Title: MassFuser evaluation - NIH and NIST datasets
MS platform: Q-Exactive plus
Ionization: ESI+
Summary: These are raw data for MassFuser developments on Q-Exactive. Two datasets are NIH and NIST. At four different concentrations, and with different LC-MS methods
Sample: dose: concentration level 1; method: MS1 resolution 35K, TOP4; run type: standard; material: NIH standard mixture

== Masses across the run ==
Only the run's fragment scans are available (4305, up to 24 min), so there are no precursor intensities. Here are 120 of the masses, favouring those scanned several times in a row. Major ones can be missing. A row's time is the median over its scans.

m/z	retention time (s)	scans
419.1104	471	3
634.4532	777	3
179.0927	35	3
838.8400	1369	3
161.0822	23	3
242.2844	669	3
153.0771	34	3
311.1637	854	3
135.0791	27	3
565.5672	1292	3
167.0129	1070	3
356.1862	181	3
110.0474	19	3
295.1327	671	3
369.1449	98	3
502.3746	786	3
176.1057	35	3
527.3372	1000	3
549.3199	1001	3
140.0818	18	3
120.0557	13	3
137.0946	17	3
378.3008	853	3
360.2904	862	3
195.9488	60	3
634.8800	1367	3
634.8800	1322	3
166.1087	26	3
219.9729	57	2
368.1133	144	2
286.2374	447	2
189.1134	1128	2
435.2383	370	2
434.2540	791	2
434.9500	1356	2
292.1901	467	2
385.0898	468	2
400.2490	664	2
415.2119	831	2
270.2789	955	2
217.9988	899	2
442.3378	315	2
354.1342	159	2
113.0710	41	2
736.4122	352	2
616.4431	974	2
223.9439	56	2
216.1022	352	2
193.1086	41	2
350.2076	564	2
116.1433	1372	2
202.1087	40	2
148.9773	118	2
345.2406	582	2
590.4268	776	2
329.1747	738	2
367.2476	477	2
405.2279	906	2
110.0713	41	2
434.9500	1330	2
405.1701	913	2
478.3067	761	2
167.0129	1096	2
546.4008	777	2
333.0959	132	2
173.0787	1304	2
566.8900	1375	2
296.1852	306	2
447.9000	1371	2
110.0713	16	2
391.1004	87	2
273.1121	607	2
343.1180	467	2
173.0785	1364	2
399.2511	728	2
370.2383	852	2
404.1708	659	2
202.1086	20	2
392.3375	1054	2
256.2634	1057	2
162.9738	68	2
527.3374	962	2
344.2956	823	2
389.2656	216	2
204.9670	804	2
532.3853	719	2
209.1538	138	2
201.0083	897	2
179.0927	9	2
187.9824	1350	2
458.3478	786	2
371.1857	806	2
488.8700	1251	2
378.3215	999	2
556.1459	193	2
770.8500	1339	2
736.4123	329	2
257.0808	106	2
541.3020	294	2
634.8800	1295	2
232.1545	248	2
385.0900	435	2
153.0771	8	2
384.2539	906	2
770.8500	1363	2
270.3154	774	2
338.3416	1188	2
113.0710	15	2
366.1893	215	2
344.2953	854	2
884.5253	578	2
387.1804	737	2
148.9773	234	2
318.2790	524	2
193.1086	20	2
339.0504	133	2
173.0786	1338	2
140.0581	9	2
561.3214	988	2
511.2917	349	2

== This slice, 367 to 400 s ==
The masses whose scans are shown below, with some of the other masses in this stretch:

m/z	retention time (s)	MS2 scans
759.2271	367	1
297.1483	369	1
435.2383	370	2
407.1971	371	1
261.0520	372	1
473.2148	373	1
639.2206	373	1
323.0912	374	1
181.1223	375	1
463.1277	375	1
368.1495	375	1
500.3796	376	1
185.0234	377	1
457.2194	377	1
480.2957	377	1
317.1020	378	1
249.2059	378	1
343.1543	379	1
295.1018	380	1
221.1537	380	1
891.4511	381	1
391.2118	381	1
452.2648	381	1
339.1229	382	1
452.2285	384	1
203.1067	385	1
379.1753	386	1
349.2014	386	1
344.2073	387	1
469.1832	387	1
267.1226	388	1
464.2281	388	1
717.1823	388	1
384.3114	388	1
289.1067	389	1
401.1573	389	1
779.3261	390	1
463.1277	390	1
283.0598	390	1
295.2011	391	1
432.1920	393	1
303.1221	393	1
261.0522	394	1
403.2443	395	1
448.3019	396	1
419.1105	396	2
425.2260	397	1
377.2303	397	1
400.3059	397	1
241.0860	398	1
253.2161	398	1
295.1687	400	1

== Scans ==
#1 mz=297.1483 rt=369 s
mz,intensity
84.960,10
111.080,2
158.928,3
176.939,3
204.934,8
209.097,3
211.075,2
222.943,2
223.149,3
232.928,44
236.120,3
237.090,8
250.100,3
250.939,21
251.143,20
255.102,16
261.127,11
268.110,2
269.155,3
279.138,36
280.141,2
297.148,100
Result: C19H21O3+; most likely C19H20O3 as [M+H]+. No structure assigned. Confidence 0.72.
Ranked candidates for C19H20O3 [M+H]+: 0.26 Cryptotanshinone, CC1COC2=C1C(=O)C(=O)c1c2ccc2c1CCCC2(C)C; 0.07 CC1OCC2=C1C(=O)C(=O)c1c2ccc2c1CCCC2(C)C; 0.03 CC(C)C1=C(O)C(=O)c2c(ccc3c2C=CCC3(C)C)C1=O (in silico); 0.03 CC(C)C1=Cc2ccc3c(c2C(=O)C1=O)C1CCC3(C)CO1 (in silico); 0.61 not listed
Annotated peaks: 297.148: C19H21O3+ (precursor); 279.138: C19H19O2+ (loss of H2O); 269.155: C18H21O2+ (loss of CO); 261.127: C19H17O+ (loss of 2 H2O); 255.102: C16H15O3+ (loss of C3H6); 251.143: C18H19O+ (loss of CH2O2); 237.090: C16H13O2+ (loss of C3H8O); 223.149: C17H19+ (loss of C2H2O3); 211.075: C14H11O2+ (loss of C5H10O); 209.097: C15H13O+ (loss of C4H8O2); 111.080: C7H11O+ (loss of C12H10O2)

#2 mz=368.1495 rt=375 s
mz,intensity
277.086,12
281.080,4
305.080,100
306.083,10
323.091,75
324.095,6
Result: Ion formula probably C21H22NO5+. Confidence 0.70.
Annotated peaks: 323.091: C19H15O5+ (loss of C2H7N); 305.080: C19H13O4+; 281.080: C17H13O4+ (loss of C4H9NO); 277.086: C18H13O3+ (loss of C3H9NO2)

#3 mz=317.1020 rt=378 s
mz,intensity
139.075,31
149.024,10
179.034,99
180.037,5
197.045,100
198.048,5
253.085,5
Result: C17H17O6+; most likely C17H16O6 as [M+H]+. No structure assigned. Confidence 0.99.
Annotated peaks: 253.085: C16H13O3+ (loss of CH2O2 + H2O); 197.045: C9H9O5+ (loss of C8H8O); 179.034: C9H7O4+ (loss of C8H10O2); 149.024: C8H5O3+ (loss of C9H12O3); 139.075: C8H11O2+ (loss of C9H6O4)

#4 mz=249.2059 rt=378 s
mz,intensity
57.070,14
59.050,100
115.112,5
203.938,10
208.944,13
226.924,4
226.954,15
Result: Ion formula probably C13H29O4+. Confidence 0.66. Likely class: Organooxygen compounds.
Ranked candidates for C13H28O4 [M+H]+: 0.08 Tripropylene glycol butyl ether, CCCCOC(CC)OC(C)COC(O)CC; 0.07 Tri(propylene glycol) butyl ether, CCCCOCC(C)OCC(C)OCC(C)O; 0.05 3-[3-(3-butoxypropoxy)propoxy]propan-1-ol, CCCCOCCCOCCCOCCCO; 0.05 2-[2-(2-butoxypropoxy)propoxy]propan-1-ol, CCCCOC(C)COC(C)COC(C)CO; 0.75 not listed
Annotated peaks: 115.112: C7H15O+ (loss of C6H14O3); 59.050: C3H7O+ (loss of C10H22O3); 57.070: C4H9+ (loss of C9H20O4)

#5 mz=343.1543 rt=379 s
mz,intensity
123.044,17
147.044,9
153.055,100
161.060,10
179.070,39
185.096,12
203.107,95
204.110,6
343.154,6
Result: The ion is C20H23O5+. Confidence 1.00.
Annotated peaks: 343.154: C20H23O5+ (precursor); 203.107: C13H15O2+ (loss of C7H8O3); 185.096: C13H13O+ (loss of C7H10O4); 179.070: C10H11O3+ (loss of C10H12O2); 161.060: C10H9O2+ (loss of C10H14O3); 153.055: C8H9O3+ (loss of C12H14O2); 147.044: C9H7O2+ (loss of C11H16O3); 123.044: C7H7O2+

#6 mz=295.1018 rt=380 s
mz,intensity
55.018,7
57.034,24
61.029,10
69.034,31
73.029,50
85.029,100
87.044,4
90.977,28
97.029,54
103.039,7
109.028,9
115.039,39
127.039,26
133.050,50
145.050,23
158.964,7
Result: The ion is C11H19O9+. Confidence 1.00.
Ranked candidates for C11H20O10 [M+H-H2O]+: 0.15 Vicianose, OC1COC(OCC2OC(O)C(O)C(O)C2O)C(O)C1O; 0.03 O=CC(O)C(O)C(O)COC1OC(CO)C(O)C(O)C1O; 0.82 not listed
Annotated peaks: 145.050: C6H9O4+ (loss of C5H10O5); 133.050: C5H9O4+ (loss of C6H10O5); 127.039: C6H7O3+ (loss of C5H12O6); 115.039: C5H7O3+ (loss of C6H12O6); 109.028: C6H5O2+; 103.039: C4H7O3+ (loss of C7H12O6); 97.029: C5H5O2+ (loss of C6H14O7); 87.044: C4H7O2+; 85.029: C4H5O2+; 73.029: C3H5O2+; 69.034: C4H5O+; 61.029: C2H5O2+; 57.034: C3H5O+; 55.018: C3H3O+

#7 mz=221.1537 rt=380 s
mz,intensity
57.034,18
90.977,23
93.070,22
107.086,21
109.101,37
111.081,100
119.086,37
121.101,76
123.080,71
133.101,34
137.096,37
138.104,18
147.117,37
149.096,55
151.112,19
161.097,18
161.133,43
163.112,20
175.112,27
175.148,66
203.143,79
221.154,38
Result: The ion is C14H21O2+. Confidence 1.00.
Annotated peaks: 221.154: C14H21O2+ (precursor); 203.143: C14H19O+ (loss of H2O); 175.148: C13H19+ (loss of CH2O2); 175.112: C12H15O+ (loss of C2H6O); 163.112: C11H15O+ (loss of C3H6O); 161.133: C12H17+ (loss of C2H4O2); 161.097: C11H13O+ (loss of C3H8O); 151.112: C10H15O+ (loss of C4H6O); 149.096: C10H13O+ (loss of C4H8O); 147.117: C11H15+ (loss of C3H6O2); 137.096: C9H13O+ (loss of C5H8O); 133.101: C10H13+ (loss of C4H8O2); 123.080: C8H11O+ (loss of C6H10O); 121.101: C9H13+ (loss of C5H8O2); 119.086: C9H11+ (loss of C5H10O2); 111.081: C7H11O+ (loss of C7H10O); 109.101: C8H13+ (loss of C6H8O2); 107.086: C8H11+ (loss of C6H10O2); 93.070: C7H9+ (loss of C7H12O2); 57.034: C3H5O+ (loss of C11H16O)

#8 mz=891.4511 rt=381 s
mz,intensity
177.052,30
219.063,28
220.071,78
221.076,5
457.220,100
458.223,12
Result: The ion is C48H68NaO14+. Confidence 1.00.
Annotated peaks: 457.220: C24H34NaO7+; 220.071: C10H13NaO4+•; 219.063: C10H12NaO4+; 177.052: C8H10NaO3+

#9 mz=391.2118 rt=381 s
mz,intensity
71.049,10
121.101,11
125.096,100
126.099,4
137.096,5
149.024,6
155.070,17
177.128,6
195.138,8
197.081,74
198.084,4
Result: The ion is C22H31O6+. Confidence 1.00.
Ranked candidates for C22H30O6 [M+H]+: 0.14 COc1c(C)c(C(C)(O)C(O)C(C)=CC(C)=CC(C)=CC(C)=O)oc(=O)c1C (in silico); 0.86 not listed
Annotated peaks: 197.081: C10H13O4+ (loss of C12H18O2); 195.138: C12H19O2+ (loss of C10H12O4); 177.128: C12H17O+; 155.070: C8H11O3+; 149.024: C8H5O3+; 137.096: C9H13O+; 125.096: C8H13O+; 121.101: C9H13+; 71.049: C4H7O+

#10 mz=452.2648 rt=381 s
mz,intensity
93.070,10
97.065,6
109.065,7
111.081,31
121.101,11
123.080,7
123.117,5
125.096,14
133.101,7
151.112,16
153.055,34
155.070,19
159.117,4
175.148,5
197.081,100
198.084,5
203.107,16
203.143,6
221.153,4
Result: Tentative: Verrucosidinol (C24H34O7, [M+NH4]+), COc1c(C)c(C(C)(O)C(O)C(C)=CC(C)=CC2(C)OC(C)C3(C)OC23)oc(=O)c1C, or a close isomer. Belongs to Fatty Acyls.
Annotated peaks: 221.153: C14H21O2+; 203.143: C14H19O+; 197.081: C10H13O4+; 175.148: C13H19+; 159.117: C12H15+; 155.070: C8H11O3+; 151.112: C10H15O+; 133.101: C10H13+; 125.096: C8H13O+; 123.117: C9H15+; 123.080: C8H11O+; 121.101: C9H13+; 111.081: C7H11O+; 109.065: C7H9O+; 97.065: C6H9O+; 93.070: C7H9+

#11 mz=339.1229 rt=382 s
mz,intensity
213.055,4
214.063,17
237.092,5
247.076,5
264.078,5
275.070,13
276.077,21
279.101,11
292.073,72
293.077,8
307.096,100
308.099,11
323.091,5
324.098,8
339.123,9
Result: Level 3: C20H18O5 | [M+H]+ | Terphenyllin or isomer | COc1cc(-c2ccc(O)cc2)c(OC)c(O)c1-c1ccc(O)cc1. Compound class: Benzenoids > Benzene and substituted derivatives.
Annotated peaks: 339.123: C20H19O5+ (precursor); 307.096: C19H15O4+ (loss of CH4O); 292.073: C18H12O4+•; 279.101: C18H15O3+ (loss of C2H4O2); 276.077: C18H12O3+•; 275.070: C18H11O3+; 247.076: C17H11O2+ (loss of C3H8O3); 214.063: C13H10O3+•; 213.055: C13H9O3+ (loss of C7H10O2)

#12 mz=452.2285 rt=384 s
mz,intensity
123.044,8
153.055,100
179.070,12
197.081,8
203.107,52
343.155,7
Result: C23H34NO8+; most likely C23H30O8 as [M+NH4]+. No structure assigned. Confidence 0.99. Likely class: Diarylheptanoids.
Annotated peaks: 343.155: C20H23O5+; 203.107: C13H15O2+; 197.081: C10H13O4+; 179.070: C10H11O3+; 153.055: C8H9O3+; 123.044: C7H7O2+

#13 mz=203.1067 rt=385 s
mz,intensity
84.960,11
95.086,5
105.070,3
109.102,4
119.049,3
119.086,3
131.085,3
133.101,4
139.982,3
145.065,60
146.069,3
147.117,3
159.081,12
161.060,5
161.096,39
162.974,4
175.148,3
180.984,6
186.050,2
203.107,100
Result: The ion is C13H15O2+. Confidence 0.98.
Annotated peaks: 203.107: C13H15O2+ (precursor); 161.096: C11H13O+ (loss of C2H2O); 161.060: C10H9O2+ (loss of C3H6); 159.081: C11H11O+ (loss of C2H4O); 147.117: C11H15+ (loss of C2O2); 145.065: C10H9O+ (loss of C3H6O); 133.101: C10H13+ (loss of C3H2O2); 131.085: C10H11+ (loss of C3H4O2); 119.086: C9H11+ (loss of C4H4O2); 119.049: C8H7O+ (loss of C5H8O); 105.070: C8H9+ (loss of C5H6O2); 95.086: C7H11+ (loss of C6H4O2)

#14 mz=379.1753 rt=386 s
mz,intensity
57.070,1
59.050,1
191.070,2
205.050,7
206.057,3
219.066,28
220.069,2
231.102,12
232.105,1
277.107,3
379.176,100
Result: [M+H]+ of C20H26O7. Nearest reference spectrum [2,3-dihydroxy-1-(7-methoxy-2-oxochromen-6-yl)-3-methylbutyl] 3-methylbutanoate [IIN-based: Match], COc1cc2oc(=O)ccc2cc1C(OC(=O)CC(C)C)C(O)C(C)(C)O; the fit is partial, so an isomer is as likely. (Phenylpropanoids and polyketides > Coumarins and derivatives).
Annotated peaks: 379.176: C20H27O7+ (precursor); 277.107: C15H17O5+ (loss of C5H10O2); 231.102: C14H15O3+ (loss of C6H12O4); 219.066: C12H11O4+ (loss of C8H16O3); 205.050: C11H9O4+ (loss of C9H18O3); 191.070: C11H11O3+ (loss of C9H16O4); 59.050: C3H7O+; 57.070: C4H9+

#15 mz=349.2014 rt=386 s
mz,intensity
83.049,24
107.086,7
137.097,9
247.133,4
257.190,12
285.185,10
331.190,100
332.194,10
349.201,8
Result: C20H29O5+; most likely C20H28O5 as [M+H]+. No structure assigned. Confidence 0.98. Likely class: Prenol lipids.
Ranked candidates for C20H28O5 [M+H]+: 0.07 CC1=CC(=O)CC(C)(C)C1CCC(=CCCC1COC(=O)C1)C(=O)O (in silico); 0.03 CC(C)=CC(=O)CC(C)=CCCC(=CCCC(C)=CC(=O)O)C(=O)O (in silico); 0.90 not listed
Annotated peaks: 349.201: C20H29O5+ (precursor); 331.190: C20H27O4+ (loss of H2O); 285.185: C19H25O2+ (loss of CH2O2 + H2O); 257.190: C18H25O+ (loss of C2H4O4); 247.133: C15H19O3+ (loss of C5H10O2); 137.097: C9H13O+; 107.086: C8H11+; 83.049: C5H7O+

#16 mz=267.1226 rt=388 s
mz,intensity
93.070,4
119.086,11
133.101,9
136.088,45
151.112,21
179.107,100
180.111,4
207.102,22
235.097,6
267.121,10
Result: The ion is C14H19O5+. Confidence 0.98.
Annotated peaks: 267.121: C14H19O5+ (precursor); 235.097: C13H15O4+ (loss of CH4O); 207.102: C12H15O3+ (loss of C2H4O2); 179.107: C11H15O2+ (loss of C3H4O3); 151.112: C10H15O+ (loss of C4H4O4); 136.088: C9H12O+•; 133.101: C10H13+ (loss of C4H6O5); 119.086: C9H11+ (loss of C5H8O5); 93.070: C7H9+ (loss of C7H10O5)

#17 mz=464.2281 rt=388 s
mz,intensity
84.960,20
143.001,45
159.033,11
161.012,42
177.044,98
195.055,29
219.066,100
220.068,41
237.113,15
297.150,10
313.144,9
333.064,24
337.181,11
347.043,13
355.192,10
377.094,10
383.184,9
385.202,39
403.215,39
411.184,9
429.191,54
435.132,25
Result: C24H34NO8+; most likely C24H30O8 as [M+NH4]+. No structure assigned.

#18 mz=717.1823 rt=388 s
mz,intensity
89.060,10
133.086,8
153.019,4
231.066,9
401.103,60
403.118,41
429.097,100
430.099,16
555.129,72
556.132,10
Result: C37H33O15+; most likely C37H32O15 as [M+H]+. No structure assigned. Confidence 0.93. Likely class: Flavonoids.
Annotated peaks: 555.129: C31H23O10+ (loss of C6H10O5); 429.097: C25H17O7+; 403.118: C24H19O6+; 401.103: C24H17O6+; 231.066: C13H11O4+; 153.019: C7H5O4+; 133.086: C6H13O3+; 89.060: C4H9O2+

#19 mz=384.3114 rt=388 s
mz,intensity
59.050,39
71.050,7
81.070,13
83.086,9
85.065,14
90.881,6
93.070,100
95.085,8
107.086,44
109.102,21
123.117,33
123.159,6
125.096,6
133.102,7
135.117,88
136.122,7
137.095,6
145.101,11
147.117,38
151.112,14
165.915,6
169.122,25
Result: The ion is C22H42NO4+. Confidence 0.95.
Annotated peaks: 169.122: C10H17O2+; 151.112: C10H15O+; 147.117: C11H15+; 145.101: C11H13+; 135.117: C10H15+; 133.102: C10H13+; 125.096: C8H13O+; 123.117: C9H15+; 109.102: C8H13+; 107.086: C8H11+; 95.085: C7H11+; 93.070: C7H9+; 85.065: C5H9O+; 83.086: C6H11+; 81.070: C6H9+; 71.050: C4H7O+; 59.050: C3H7O+

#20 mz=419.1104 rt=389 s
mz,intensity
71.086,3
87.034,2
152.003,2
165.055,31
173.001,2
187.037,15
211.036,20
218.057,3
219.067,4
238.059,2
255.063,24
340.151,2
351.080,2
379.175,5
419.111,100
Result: Level 3: C22H20O7 | [M+Na]+ | [7-methyl-6,8-dioxo-3-[(E)-prop-1-enyl]isochromen-7-yl] 4-hydroxy-2-methoxy-6-methylbenzoate or isomer | CC=CC1=CC2=CC(=O)C(C)(OC(=O)c3c(C)cc(O)cc3OC)C(=O)C2=CO1. Class: Organoheterocyclic compounds / Azaphilones.
Annotated peaks: 419.111: C22H20NaO7+ (precursor); 255.063: C13H12NaO4+ (loss of C9H8O3); 211.036: C11H8NaO3+; 187.037: C9H8NaO3+; 165.055: C9H9O3+

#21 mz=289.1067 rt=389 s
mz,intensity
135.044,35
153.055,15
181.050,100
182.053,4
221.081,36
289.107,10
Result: The ion is C16H17O5+. Confidence 0.99.
Ranked candidates for C16H16O5 [M+H]+: 0.14 COc1cc2c(cc1OC)C(=O)CC(C)(c1ccco1)O2 (in silico); 0.86 not listed
Annotated peaks: 289.107: C16H17O5+ (precursor); 221.081: C12H13O4+ (loss of C4H4O); 181.050: C9H9O4+ (loss of C7H8O); 153.055: C8H9O3+ (loss of C8H8O2); 135.044: C8H7O2+ (loss of C8H10O3)

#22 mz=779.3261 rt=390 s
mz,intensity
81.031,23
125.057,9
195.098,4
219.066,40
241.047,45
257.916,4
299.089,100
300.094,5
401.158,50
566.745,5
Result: Appears at about the same time as scan 14, and together they fit one molecule, C20H26O7, as [M+H]+ there and [2M+Na]+ here. That would make the ion C40H52NaO14+.
Annotated peaks: 401.158: C20H26NaO7+; 299.089: C15H16NaO5+; 241.047: C12H10NaO4+; 219.066: C12H11O4+; 125.057: C5H10NaO2+; 81.031: C3H6NaO+

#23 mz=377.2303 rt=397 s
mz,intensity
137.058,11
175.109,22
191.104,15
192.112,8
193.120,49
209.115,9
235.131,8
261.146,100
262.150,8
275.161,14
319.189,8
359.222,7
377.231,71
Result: C20H34NaO5+; most likely C20H34O5 as [M+Na]+. No structure assigned. Confidence 0.90.
Annotated peaks: 377.231: C20H34NaO5+ (precursor); 319.189: C17H28NaO4+ (loss of C3H6O); 275.161: C15H24NaO3+ (loss of C5H10O2); 261.146: C14H22NaO3+ (loss of C6H12O2); 235.131: C12H20NaO3+ (loss of C8H14O2); 209.115: C10H18NaO3+ (loss of C10H16O2); 193.120: C10H18NaO2+ (loss of C10H16O3); 191.104: C10H16NaO2+ (loss of C10H18O3); 175.109: C10H16NaO+; 137.058: C6H10NaO2+

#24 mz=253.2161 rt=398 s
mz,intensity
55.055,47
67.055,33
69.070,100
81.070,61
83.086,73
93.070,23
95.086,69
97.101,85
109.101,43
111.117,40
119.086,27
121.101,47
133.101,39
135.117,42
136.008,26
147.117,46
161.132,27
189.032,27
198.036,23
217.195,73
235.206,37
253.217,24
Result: The ion is C16H29O2+. Confidence 1.00. Likely class: Fatty Acyls.
Annotated peaks: 253.217: C16H29O2+ (precursor); 235.206: C16H27O+ (loss of H2O); 217.195: C16H25+ (loss of 2 H2O); 135.117: C10H15+ (loss of C6H14O2); 133.101: C10H13+; 121.101: C9H13+ (loss of C7H16O2); 119.086: C9H11+; 111.117: C8H15+ (loss of C8H14O2); 109.101: C8H13+ (loss of C8H16O2); 97.101: C7H13+ (loss of C9H16O2); 95.086: C7H11+ (loss of C9H18O2); 93.070: C7H9+ (loss of C9H20O2); 83.086: C6H11+ (loss of C10H18O2); 81.070: C6H9+ (loss of C10H20O2); 69.070: C5H9+ (loss of C11H20O2); 67.055: C5H7+ (loss of C11H22O2); 55.055: C4H7+ (loss of C12H22O2)

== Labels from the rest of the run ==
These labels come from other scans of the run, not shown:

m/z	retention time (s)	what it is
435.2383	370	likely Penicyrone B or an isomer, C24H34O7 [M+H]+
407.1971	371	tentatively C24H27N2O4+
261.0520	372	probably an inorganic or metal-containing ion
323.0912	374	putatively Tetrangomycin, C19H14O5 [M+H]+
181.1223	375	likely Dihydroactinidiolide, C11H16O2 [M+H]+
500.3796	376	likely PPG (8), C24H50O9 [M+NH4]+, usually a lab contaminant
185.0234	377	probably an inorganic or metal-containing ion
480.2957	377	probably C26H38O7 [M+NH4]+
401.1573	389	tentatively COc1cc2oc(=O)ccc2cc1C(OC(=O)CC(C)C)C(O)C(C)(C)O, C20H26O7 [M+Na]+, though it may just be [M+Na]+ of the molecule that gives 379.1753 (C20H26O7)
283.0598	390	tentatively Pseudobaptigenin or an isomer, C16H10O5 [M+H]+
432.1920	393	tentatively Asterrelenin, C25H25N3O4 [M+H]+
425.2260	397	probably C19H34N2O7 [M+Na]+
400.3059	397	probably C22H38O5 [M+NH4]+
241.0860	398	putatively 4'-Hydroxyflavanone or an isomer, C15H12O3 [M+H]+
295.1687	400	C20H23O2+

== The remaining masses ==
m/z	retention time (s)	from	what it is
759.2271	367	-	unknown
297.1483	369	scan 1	probably C19H20O3 [M+H]+
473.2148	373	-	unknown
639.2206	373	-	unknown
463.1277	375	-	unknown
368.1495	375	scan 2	tentatively C21H22NO5+
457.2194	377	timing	probably [M+Na]+ of the molecule that gives 452.2648 (tentatively Verrucosidinol or an isomer)
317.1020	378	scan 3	probably C17H16O6 [M+H]+
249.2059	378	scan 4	tentatively C13H29O4+
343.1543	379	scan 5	C20H23O5+
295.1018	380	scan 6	C11H19O9+
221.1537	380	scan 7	C14H21O2+
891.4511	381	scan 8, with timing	probably [2M+Na]+ of the molecule that gives 452.2648 (tentatively Verrucosidinol or an isomer)
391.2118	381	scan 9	C22H31O6+
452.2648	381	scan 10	tentatively Verrucosidinol or an isomer, C24H34O7 [M+NH4]+
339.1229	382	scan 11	tentatively Terphenyllin or an isomer, C20H18O5 [M+H]+
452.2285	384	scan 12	probably C23H30O8 [M+NH4]+
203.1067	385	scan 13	C13H15O2+
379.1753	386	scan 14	tentatively [2,3-dihydroxy-1-(7-methoxy-2-oxochromen-6-yl)-3-methylbutyl] 3-methylbutanoate [IIN-based: Match] or an isomer, C20H26O7 [M+H]+
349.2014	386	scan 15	probably C20H28O5 [M+H]+
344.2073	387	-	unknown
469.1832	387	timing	probably [M+Na]+ of the molecule that gives 464.2281 (C24H30O8)
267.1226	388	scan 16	C14H19O5+
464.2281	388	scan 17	probably C24H30O8 [M+NH4]+
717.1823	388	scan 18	probably C37H32O15 [M+H]+
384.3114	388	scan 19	C22H42NO4+
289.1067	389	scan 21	C16H17O5+
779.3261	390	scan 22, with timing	probably [2M+Na]+ of the molecule that gives 379.1753 (C20H26O7)
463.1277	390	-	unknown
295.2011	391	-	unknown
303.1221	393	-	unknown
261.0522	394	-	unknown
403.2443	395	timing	probably [M+H]+ of the molecule that gives 425.2260 (C19H34N2O7)
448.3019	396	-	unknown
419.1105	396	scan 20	tentatively [7-methyl-6,8-dioxo-3-[(E)-prop-1-enyl]isochromen-7-yl] 4-hydroxy-2-methoxy-6-methylbenzoate or an isomer, C22H20O7 [M+Na]+
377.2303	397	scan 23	probably C20H34O5 [M+Na]+
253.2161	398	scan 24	C16H29O2+

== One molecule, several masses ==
- At 381 s, 3 masses probably come from one molecule, tentatively Verrucosidinol or an isomer (C24H34O7): 452.2648 [M+NH4]+, 457.2194 [M+Na]+ and 891.4511 [2M+Na]+.
- At 386 s, 2 masses probably come from one molecule, tentatively [2,3-dihydroxy-1-(7-methoxy-2-oxochromen-6-yl)-3-methylbutyl] 3-methylbutanoate [IIN-based: Match] or an isomer (C20H26O7): 379.1753 [M+H]+ and 779.3261 [2M+Na]+.
- At 388 s, 2 masses probably come from one molecule, C24H30O8: 464.2281 [M+NH4]+ and 469.1832 [M+Na]+.
- At 397 s, 2 masses probably come from one molecule, C19H34N2O7: 425.2260 [M+Na]+ and 403.2443 [M+H]+.